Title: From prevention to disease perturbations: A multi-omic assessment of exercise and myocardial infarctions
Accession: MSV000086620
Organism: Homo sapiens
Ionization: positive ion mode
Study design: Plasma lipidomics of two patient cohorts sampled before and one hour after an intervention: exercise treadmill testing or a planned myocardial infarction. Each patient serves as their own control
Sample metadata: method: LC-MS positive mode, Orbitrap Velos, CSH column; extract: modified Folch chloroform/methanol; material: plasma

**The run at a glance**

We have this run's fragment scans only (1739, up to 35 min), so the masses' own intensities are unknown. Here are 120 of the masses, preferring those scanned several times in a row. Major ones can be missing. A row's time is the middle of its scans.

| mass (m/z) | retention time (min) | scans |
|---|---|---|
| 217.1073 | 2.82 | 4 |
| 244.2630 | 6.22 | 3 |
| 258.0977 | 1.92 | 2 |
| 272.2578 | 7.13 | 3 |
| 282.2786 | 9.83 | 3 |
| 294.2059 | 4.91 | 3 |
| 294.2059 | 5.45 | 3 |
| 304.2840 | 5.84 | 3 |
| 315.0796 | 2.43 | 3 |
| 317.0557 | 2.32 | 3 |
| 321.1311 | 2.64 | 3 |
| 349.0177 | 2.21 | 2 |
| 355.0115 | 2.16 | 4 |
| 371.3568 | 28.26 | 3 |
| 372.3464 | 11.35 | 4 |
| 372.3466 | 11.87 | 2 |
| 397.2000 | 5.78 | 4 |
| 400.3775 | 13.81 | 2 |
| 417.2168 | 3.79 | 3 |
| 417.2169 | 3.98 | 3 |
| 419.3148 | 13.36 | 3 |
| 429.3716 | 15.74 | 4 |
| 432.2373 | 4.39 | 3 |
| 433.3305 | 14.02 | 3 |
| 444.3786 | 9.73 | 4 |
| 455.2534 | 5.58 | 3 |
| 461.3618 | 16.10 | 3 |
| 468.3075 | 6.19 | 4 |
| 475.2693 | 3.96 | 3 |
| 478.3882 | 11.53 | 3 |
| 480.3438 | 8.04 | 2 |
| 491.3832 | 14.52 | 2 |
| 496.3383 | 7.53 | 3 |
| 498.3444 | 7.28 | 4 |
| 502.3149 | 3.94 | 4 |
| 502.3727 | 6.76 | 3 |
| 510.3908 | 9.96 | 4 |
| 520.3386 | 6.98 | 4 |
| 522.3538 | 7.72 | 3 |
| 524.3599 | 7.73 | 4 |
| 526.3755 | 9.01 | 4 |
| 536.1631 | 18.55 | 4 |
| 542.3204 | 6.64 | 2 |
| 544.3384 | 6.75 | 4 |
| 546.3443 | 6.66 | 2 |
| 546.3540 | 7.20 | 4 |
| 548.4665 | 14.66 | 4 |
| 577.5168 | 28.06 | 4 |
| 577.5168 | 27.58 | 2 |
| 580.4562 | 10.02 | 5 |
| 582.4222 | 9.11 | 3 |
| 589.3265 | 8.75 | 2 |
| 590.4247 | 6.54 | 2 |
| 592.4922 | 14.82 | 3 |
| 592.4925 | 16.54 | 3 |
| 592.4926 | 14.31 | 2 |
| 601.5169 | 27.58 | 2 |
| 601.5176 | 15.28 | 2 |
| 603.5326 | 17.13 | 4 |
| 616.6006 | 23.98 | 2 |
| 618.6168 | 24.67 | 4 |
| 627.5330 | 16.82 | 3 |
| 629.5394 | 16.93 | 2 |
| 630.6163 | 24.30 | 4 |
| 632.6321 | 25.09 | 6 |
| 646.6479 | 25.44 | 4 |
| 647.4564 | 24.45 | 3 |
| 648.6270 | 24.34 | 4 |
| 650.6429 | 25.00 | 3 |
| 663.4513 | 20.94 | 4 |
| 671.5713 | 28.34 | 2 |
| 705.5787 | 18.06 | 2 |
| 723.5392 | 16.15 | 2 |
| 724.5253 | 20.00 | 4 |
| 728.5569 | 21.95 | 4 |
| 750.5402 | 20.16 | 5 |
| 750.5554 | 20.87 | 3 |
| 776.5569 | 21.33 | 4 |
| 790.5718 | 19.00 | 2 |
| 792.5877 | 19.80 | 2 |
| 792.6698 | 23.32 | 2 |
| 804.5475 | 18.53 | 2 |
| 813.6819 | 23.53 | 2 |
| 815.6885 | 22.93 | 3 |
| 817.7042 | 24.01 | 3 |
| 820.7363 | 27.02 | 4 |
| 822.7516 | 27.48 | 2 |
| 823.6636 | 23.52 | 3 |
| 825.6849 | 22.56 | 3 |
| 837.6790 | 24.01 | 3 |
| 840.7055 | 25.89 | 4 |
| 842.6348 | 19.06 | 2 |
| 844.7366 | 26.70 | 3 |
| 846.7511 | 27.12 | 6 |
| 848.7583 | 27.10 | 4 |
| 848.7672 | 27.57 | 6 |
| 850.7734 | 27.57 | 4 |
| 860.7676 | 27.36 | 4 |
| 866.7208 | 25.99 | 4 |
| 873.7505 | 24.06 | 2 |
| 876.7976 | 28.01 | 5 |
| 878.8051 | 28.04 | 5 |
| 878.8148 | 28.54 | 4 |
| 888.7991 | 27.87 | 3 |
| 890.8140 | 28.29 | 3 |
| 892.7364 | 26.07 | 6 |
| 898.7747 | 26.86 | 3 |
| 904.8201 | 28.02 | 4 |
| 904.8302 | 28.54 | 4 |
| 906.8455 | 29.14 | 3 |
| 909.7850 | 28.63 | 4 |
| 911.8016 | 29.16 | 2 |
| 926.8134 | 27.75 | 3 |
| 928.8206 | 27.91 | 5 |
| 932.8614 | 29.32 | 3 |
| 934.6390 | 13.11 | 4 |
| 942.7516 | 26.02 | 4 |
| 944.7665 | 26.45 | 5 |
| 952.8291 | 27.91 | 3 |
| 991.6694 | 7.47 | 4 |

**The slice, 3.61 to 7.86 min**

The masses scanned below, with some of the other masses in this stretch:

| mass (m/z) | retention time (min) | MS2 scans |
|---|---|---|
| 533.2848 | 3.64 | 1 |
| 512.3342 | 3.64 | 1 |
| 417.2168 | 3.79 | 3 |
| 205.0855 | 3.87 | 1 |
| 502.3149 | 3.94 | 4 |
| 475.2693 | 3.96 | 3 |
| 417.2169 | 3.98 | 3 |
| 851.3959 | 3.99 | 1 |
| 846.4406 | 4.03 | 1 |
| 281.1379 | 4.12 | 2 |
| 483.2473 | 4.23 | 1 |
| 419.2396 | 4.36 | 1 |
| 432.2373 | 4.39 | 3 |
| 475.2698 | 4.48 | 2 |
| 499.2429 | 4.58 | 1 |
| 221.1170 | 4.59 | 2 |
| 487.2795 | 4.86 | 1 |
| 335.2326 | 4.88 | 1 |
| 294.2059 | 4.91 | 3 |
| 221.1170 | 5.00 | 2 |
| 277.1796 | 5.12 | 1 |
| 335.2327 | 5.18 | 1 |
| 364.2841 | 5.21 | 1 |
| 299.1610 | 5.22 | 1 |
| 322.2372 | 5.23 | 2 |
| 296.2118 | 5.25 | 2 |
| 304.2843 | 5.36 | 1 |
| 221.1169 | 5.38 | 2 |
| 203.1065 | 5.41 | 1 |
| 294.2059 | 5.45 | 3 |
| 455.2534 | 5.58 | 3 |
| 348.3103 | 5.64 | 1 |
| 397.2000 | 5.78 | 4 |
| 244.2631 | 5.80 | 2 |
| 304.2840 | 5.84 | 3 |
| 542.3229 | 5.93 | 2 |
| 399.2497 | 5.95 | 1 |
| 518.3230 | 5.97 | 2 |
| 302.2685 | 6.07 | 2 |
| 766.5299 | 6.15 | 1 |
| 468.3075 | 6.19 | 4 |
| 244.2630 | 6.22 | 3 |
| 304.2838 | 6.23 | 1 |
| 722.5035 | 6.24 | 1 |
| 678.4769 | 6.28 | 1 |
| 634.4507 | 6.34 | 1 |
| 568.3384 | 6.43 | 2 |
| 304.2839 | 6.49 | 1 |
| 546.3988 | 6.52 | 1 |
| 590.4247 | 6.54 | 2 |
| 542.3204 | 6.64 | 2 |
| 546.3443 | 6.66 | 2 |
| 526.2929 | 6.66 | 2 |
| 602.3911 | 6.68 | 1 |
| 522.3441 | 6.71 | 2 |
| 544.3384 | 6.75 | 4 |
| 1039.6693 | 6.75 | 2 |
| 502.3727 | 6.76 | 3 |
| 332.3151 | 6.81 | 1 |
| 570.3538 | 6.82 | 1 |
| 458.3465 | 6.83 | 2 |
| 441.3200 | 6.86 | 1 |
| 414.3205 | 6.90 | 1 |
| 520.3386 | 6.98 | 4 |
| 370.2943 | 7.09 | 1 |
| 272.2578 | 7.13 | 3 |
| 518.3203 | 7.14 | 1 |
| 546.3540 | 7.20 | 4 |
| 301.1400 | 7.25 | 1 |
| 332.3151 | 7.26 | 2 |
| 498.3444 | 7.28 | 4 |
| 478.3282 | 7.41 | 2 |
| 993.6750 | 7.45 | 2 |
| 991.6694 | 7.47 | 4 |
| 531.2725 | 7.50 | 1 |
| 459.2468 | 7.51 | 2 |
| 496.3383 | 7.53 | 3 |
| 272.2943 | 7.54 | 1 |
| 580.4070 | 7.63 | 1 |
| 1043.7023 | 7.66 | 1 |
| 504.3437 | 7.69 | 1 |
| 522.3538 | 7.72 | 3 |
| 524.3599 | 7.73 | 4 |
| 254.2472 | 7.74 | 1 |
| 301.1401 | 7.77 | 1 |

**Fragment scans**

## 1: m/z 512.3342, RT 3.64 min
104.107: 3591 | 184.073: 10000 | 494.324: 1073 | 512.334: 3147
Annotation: Tentatively the lipid LPC 16:0;O (C24H50NO8P, [M+H]+). (p = 0.99).
Annotated peaks:
- 512.334 precursor
- 494.324 C24H49NO7P+ loss of H2O
- 184.073 C5H15NO4P+
- 104.107 C5H14NO+

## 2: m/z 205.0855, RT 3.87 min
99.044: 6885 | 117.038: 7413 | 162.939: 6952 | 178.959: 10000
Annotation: Tentative composition C12H13O3+.

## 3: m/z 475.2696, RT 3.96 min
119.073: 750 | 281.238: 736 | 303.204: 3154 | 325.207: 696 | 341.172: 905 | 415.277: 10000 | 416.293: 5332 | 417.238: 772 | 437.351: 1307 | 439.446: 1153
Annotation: Tentative composition C28H35N4O3+. A better scan would help confirm this.

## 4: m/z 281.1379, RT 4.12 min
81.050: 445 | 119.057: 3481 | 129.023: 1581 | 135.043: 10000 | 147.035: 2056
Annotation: Composition C15H21O5+; not identified further. A better scan would help confirm this. (p = 0.97).
Annotated peaks:
- 135.043 C8H7O2+
Chance of each structure for C15H22O6 [M+H-H2O]+:
- Cc1ccc(C2OC(CO)C(O)C(C(O)CO)O2)cc1C: 0.09
- Cc1ccc(C2OCC(O)C(C(O)C(O)CO)O2)cc1C: 0.05
- other: 0.86

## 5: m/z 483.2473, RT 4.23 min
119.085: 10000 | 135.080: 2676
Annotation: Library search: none. Candidate ion formulas, none certain: C27H35N2O6+, score 0.39. Small ions: 135.080 C9H11O+, 119.085 C9H11+.

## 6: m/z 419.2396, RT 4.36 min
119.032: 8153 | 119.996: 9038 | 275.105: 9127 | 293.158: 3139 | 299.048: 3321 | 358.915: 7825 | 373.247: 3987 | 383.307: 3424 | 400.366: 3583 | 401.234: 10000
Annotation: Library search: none. Formula: undetermined.

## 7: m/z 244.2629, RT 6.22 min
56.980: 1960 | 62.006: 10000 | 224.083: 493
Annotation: Tentative composition C15H34NO+. Some main peaks are unassigned, so the spectrum may be mixed.

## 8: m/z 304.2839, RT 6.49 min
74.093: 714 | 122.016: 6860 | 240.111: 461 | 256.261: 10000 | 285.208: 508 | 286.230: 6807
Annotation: Tentative composition C17H38NO3+. A better scan would help confirm this.

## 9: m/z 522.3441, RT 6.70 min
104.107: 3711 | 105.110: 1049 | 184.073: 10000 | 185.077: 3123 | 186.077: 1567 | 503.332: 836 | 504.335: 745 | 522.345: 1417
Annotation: Tentatively the lipid LPC 18:2 (C26H50NO7P, [M+H]+). What was isolated is the M+2 isotope of that ion. (p = 0.52)

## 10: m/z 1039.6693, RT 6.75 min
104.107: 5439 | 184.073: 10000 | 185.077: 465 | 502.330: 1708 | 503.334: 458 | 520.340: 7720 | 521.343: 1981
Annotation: Tentative composition C52H101N2O14P2+. (p = 0.84).
Annotated peaks:
- 184.073 C5H15NO4P+
- 104.107 C5H14NO+

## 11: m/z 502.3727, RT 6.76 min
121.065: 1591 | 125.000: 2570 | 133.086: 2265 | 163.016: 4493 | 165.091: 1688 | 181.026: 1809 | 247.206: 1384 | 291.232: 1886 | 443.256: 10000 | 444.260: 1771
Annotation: Tentative composition C27H52NO7+.

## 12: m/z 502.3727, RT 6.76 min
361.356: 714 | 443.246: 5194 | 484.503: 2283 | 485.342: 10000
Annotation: Tentative composition C27H52NO7+. A better scan would help confirm this.

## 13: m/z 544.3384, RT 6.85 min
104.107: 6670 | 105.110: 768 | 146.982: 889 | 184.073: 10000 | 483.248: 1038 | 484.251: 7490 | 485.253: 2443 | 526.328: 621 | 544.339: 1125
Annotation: Probably LPC 20:4, C28H50NO7P, as [M+H]+. (p = 0.75).
Annotated peaks:
- 544.339 precursor
- 526.328 C28H49NO6P+ loss of H2O
- 184.073 C5H15NO4P+
- 104.107 C5H14NO+

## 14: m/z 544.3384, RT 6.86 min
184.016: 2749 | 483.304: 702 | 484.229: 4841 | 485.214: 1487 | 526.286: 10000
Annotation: Composition C28H51NO7P+; not identified further. A better scan would help confirm this. Some main peaks are unassigned, so the spectrum may be mixed.

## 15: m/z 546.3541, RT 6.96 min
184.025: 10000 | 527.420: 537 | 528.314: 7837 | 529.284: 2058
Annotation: Tentative composition C28H53NO7P+. A better scan would help confirm this.

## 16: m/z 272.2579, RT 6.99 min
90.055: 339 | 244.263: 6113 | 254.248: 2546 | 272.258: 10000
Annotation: C16H34NO2+; most likely C16H33NO2 as [M+H]+. No structure assigned. (p = 0.84).
Annotated peaks:
- 272.258 precursor
- 254.248 C16H32NO+ loss of H2O
- 244.263 C15H34NO+ loss of CO
- 90.055 C3H8NO2+

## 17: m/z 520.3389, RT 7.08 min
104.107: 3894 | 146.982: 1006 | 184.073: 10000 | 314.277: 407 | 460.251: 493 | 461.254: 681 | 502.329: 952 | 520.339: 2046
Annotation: Tentatively the lipid LPC 18:2 (C26H50NO7P, [M+H]+). (p = 0.53).
Annotated peaks:
- 520.339 precursor
- 502.329 C26H49NO6P+ loss of H2O
- 184.073 C5H15NO4P+
- 104.107 C5H14NO+

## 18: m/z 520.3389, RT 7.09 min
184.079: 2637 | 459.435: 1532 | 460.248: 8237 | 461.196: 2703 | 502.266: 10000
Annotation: Composition C26H51NO7P+; not identified further. A better scan would help confirm this. Some main peaks are unassigned, so the spectrum may be mixed.

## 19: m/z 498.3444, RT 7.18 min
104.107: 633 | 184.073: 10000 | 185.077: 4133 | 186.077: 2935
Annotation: Tentative composition C24H51NO7P+. What was isolated is the M+2 isotope of that ion. (p = 0.81)

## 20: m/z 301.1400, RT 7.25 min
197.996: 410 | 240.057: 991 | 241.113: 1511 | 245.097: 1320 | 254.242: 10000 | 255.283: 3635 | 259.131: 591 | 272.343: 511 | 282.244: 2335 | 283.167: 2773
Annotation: Composition C16H22NaO4+; not identified further. A better scan would help confirm this.

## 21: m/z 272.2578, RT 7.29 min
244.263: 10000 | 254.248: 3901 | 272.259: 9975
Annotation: C16H34NO2+; most likely C16H33NO2 as [M+H]+. No structure assigned. (p = 0.84).
Annotated peaks:
- 272.259 precursor
- 254.248 C16H32NO+ loss of H2O
- 244.263 C15H34NO+ loss of CO

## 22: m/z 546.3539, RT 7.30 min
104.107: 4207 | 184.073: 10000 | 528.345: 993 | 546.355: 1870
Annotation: Probably LPC 20:3, C28H52NO7P, as [M+H]+. (p = 0.72).
Annotated peaks:
- 546.355 precursor
- 528.345 C28H51NO6P+ loss of H2O
- 184.073 C5H15NO4P+
- 104.107 C5H14NO+

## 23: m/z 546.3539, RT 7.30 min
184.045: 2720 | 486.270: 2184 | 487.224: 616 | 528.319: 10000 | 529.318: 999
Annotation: Composition C28H53NO7P+; not identified further. (p = 0.98). Likely class: Glycerophospholipids. A better scan would help confirm this.
Annotated peaks:
- 528.319 C28H49O7P+•

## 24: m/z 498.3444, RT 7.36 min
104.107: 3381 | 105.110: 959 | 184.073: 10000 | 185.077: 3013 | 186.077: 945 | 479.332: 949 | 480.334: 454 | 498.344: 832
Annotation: Tentative composition C24H51NO7P+. What was isolated is the M+2 isotope of that ion. (p = 0.78)

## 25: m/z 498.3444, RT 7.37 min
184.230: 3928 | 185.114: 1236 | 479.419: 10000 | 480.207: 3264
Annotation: Tentative composition C24H51NO7P+. What was isolated is the M+2 isotope of that ion.

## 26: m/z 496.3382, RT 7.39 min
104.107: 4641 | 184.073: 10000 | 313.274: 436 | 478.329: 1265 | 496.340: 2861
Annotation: [M+H]+ of LPC 16:0, C24H50NO7P (rule-based lipid annotation).
Annotated peaks:
- 496.340 precursor
- 478.329 C24H49NO6P+ loss of H2O
- 313.274 C19H37O3+
- 184.073 C5H15NO4P+
- 104.107 C5H14NO+

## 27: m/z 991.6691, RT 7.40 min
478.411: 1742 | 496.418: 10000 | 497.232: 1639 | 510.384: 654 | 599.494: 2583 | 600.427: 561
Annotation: Comes out with scan 26, and the two masses fit one molecule, C24H50NO7P, as [M+H]+ there and [2M+H]+ here. So this ion is probably C48H101N2O14P2+.
Annotated peaks:
- 599.494 C32H73O5P2+
- 478.411 C26H56NO6+

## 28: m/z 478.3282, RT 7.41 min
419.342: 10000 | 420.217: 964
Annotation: Composition C24H49NO6P+; not identified further. A better scan would help confirm this.

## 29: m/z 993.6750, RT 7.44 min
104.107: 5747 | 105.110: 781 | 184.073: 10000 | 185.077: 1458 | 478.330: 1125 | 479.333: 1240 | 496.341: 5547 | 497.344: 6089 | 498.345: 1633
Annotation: Tentative composition C48H101N2O14P2+. What was isolated is the M+2 isotope of that ion. (p = 0.81)

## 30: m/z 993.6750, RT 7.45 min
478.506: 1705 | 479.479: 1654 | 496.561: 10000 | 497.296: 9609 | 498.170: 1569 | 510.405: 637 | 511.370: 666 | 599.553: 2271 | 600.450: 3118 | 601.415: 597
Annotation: Composition C48H101N2O14P2+; not identified further. What was isolated is the M+2 isotope of that ion. (p = 0.92)

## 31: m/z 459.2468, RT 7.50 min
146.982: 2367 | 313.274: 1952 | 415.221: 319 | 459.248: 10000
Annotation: [M+Na]+ of C21H41O7P; a weak lead is C=COP(=O)(O)OCC(O)COC(=O)CCCCCCCCCCCCCCC or something close to it. (p = 0.51).
Annotated peaks:
- 459.248 precursor
- 415.221 C19H37NaO6P+ loss of C2H4O
- 313.274 C19H37O3+
- 146.982 C2H5NaO4P+
Chance of each structure for C21H41O7P [M+Na]+:
- C=COP(=O)(O)OCC(O)COC(=O)CCCCCCCCCCCCCCC: 0.25
- CCCCCCCCCCCCCCCC(=O)OCC(O)COP1(=O)OCCO1 (in silico): 0.10
- other: 0.65

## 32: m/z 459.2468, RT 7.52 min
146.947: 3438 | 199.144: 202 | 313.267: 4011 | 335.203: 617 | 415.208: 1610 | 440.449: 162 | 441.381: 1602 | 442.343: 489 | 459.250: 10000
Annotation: Tentative composition C21H41NaO7P+. A better scan would help confirm this.

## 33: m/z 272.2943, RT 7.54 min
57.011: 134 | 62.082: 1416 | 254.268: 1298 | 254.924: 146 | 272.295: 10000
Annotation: Tentative composition C17H38NO+. A better scan would help confirm this.

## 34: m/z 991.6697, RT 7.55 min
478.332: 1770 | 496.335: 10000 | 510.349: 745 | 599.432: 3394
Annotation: Appears at about the same time as scan 26, and the two masses fit one molecule, C24H50NO7P, as [M+H]+ there and [2M+H]+ here. So this ion is probably C48H101N2O14P2+.
Annotated peaks:
- 599.432 C29H65N2O6P2+
- 478.332 C31H44NO3+

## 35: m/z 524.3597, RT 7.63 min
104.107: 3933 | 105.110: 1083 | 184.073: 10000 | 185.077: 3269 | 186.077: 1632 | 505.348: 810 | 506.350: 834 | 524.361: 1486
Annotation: Tentative composition C26H53NO7P+. (p = 0.87) Likely class: Glycerophospholipids. What was isolated is the M+2 isotope of that ion.

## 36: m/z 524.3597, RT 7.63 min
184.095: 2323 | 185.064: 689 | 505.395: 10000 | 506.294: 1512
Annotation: Tentative composition C26H53NO7P+. What was isolated is the M+2 isotope of that ion.

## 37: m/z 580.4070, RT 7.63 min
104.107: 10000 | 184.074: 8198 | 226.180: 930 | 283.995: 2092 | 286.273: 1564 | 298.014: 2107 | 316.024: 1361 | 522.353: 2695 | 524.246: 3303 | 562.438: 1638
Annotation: Tentative composition C28H59N3O7P+. A better scan would help confirm this. (p = 0.72).
Annotated peaks:
- 522.353 C26H53NO7P+ loss of C2H6N2
- 286.273 C17H36NO2+
- 226.180 C13H24NO2+
- 184.074 C5H15NO4P+
- 104.107 C5H14NO+

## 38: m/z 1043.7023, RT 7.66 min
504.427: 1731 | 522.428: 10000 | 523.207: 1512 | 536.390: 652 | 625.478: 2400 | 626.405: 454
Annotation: Composition C52H105N2O14P2+; not identified further. A better scan would help confirm this. Some main peaks are unassigned, so the spectrum may be mixed.

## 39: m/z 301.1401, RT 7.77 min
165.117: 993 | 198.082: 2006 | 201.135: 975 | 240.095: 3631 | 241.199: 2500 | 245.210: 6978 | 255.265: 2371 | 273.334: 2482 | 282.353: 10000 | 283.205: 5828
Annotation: Composition C16H22NaO4+; not identified further. This ion alone may not settle the call.

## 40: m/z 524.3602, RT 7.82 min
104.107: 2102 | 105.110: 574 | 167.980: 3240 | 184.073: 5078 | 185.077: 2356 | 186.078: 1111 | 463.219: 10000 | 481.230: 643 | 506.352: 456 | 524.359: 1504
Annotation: Tentative composition C26H53NO7P+. What was isolated is the M+2 isotope of that ion.

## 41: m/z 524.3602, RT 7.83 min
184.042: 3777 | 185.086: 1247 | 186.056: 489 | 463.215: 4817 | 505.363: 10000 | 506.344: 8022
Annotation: Tentative composition C26H53NO7P+. What was isolated is the M+2 isotope of that ion.

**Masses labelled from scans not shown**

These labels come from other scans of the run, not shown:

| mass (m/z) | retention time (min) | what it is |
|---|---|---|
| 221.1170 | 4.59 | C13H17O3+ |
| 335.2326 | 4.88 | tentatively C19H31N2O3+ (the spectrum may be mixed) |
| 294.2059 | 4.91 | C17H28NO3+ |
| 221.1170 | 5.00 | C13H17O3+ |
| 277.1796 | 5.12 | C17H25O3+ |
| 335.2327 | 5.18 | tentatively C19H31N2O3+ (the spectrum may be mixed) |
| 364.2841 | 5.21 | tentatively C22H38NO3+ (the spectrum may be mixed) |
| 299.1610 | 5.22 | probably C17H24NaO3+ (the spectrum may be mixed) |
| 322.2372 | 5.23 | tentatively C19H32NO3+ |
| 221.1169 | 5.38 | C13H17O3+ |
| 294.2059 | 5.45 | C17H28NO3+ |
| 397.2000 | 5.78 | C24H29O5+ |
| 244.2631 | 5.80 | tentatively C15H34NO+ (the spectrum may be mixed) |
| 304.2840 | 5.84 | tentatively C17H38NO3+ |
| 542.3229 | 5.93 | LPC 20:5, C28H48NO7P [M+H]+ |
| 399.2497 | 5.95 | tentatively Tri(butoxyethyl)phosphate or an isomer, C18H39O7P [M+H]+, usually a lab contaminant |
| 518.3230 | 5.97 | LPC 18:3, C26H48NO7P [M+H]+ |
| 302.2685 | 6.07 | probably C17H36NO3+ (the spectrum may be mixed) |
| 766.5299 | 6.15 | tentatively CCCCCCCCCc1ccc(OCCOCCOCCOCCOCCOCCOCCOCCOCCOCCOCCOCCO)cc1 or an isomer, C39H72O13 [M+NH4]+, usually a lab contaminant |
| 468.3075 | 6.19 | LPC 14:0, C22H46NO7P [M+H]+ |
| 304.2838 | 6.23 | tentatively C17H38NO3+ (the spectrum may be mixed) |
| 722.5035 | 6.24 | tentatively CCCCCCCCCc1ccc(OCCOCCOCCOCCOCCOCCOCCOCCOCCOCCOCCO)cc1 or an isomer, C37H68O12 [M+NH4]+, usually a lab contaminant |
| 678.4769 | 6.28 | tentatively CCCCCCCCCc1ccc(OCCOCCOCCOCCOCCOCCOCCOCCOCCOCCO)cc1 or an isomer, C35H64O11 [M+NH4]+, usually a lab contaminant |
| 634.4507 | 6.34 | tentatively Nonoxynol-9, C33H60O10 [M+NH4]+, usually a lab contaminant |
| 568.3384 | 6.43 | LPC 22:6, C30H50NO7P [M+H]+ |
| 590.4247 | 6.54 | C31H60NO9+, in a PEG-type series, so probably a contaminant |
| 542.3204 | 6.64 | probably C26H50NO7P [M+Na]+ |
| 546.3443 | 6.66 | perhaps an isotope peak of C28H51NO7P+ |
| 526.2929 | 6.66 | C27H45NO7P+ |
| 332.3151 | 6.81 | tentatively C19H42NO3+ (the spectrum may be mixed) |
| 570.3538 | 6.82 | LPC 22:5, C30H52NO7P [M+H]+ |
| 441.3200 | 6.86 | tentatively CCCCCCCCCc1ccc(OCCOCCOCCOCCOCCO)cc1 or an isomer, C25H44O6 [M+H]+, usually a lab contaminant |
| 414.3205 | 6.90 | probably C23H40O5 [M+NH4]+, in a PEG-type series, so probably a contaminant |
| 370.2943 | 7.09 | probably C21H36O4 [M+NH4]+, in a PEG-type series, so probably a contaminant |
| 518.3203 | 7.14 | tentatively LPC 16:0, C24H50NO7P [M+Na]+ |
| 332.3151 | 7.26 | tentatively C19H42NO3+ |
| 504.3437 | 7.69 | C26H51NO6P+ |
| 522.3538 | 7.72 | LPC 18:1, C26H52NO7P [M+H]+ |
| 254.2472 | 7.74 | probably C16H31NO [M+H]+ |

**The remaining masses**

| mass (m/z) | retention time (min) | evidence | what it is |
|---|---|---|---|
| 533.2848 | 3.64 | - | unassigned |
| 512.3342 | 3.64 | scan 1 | tentatively LPC 16:0;O, C24H50NO8P [M+H]+ |
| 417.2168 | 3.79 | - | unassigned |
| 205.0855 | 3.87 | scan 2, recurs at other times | tentatively C12H13O3+ (perhaps background, or a peak's tail) |
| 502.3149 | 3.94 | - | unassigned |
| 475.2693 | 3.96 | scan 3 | tentatively C28H35N4O3+ |
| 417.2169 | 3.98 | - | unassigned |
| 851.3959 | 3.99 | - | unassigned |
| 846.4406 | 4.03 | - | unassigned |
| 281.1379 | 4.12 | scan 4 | probably C15H21O5+ |
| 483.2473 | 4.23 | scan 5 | unassigned |
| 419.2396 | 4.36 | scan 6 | unassigned |
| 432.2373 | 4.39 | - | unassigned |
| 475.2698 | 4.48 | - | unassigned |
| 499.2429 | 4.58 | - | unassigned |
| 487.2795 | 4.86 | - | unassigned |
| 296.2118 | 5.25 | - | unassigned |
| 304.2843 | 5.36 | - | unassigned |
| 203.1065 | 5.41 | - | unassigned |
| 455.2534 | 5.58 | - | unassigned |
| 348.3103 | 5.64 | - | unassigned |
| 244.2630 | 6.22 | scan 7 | tentatively C15H34NO+ (the spectrum may be mixed) |
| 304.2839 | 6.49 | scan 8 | tentatively C17H38NO3+ |
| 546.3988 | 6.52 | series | likely an ethoxylated polymer, one of a series with steps of C2H4O |
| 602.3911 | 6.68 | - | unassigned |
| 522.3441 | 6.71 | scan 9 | perhaps an isotope peak of C26H51NO7P+ |
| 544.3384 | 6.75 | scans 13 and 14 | likely LPC 20:4, C28H50NO7P [M+H]+ |
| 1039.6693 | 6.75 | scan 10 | tentatively C52H101N2O14P2+ |
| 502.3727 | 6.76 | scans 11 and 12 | tentatively C27H52NO7+, in a PEG-type series, so probably a contaminant |
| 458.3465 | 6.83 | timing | probably [M+NH4]+ of the molecule that gives 441.3200 (tentatively CCCCCCCCCc1ccc(OCCOCCOCCOCCOCCO)cc1 or an isomer), usually a lab contaminant |
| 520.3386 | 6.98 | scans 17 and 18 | tentatively LPC 18:2, C26H50NO7P [M+H]+ |
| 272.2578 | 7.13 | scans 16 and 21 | probably C16H33NO2 [M+H]+ |
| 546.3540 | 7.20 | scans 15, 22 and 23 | likely LPC 20:3, C28H52NO7P [M+H]+ |
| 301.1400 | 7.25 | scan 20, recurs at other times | probably C16H22NaO4+ (perhaps background, or a peak's tail) |
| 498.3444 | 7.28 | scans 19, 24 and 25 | perhaps an isotope peak of C24H51NO7P+ |
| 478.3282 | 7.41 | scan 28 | probably C24H49NO6P+ |
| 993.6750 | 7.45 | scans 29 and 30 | perhaps an isotope peak of C48H101N2O14P2+ |
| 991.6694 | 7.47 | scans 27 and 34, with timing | probably [2M+H]+ of the molecule that gives 496.3383 (LPC 16:0) |
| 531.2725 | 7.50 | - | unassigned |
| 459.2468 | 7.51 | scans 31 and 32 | tentatively C=COP(=O)(O)OCC(O)COC(=O)CCCCCCCCCCCCCCC or an isomer, C21H41O7P [M+Na]+ |
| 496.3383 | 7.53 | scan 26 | LPC 16:0, C24H50NO7P [M+H]+ |
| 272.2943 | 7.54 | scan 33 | tentatively C17H38NO+ |
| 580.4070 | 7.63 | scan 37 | tentatively C28H59N3O7P+ |
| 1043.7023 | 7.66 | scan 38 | probably C52H105N2O14P2+ (the spectrum may be mixed) |
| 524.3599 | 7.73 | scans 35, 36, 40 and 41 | perhaps an isotope peak of C26H53NO7P+ |
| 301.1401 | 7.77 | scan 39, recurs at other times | probably C16H22NaO4+ (perhaps background, or a peak's tail) |

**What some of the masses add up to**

- At 6.86 min, 2 masses probably come from one molecule, tentatively CCCCCCCCCc1ccc(OCCOCCOCCOCCOCCO)cc1 or an isomer (C25H44O6), usually a lab contaminant: 441.3200 [M+H]+ and 458.3465 [M+NH4]+.
- At 7.53 min, 2 masses probably come from one molecule, LPC 16:0 (C24H50NO7P): 496.3383 [M+H]+ and 991.6694 [2M+H]+.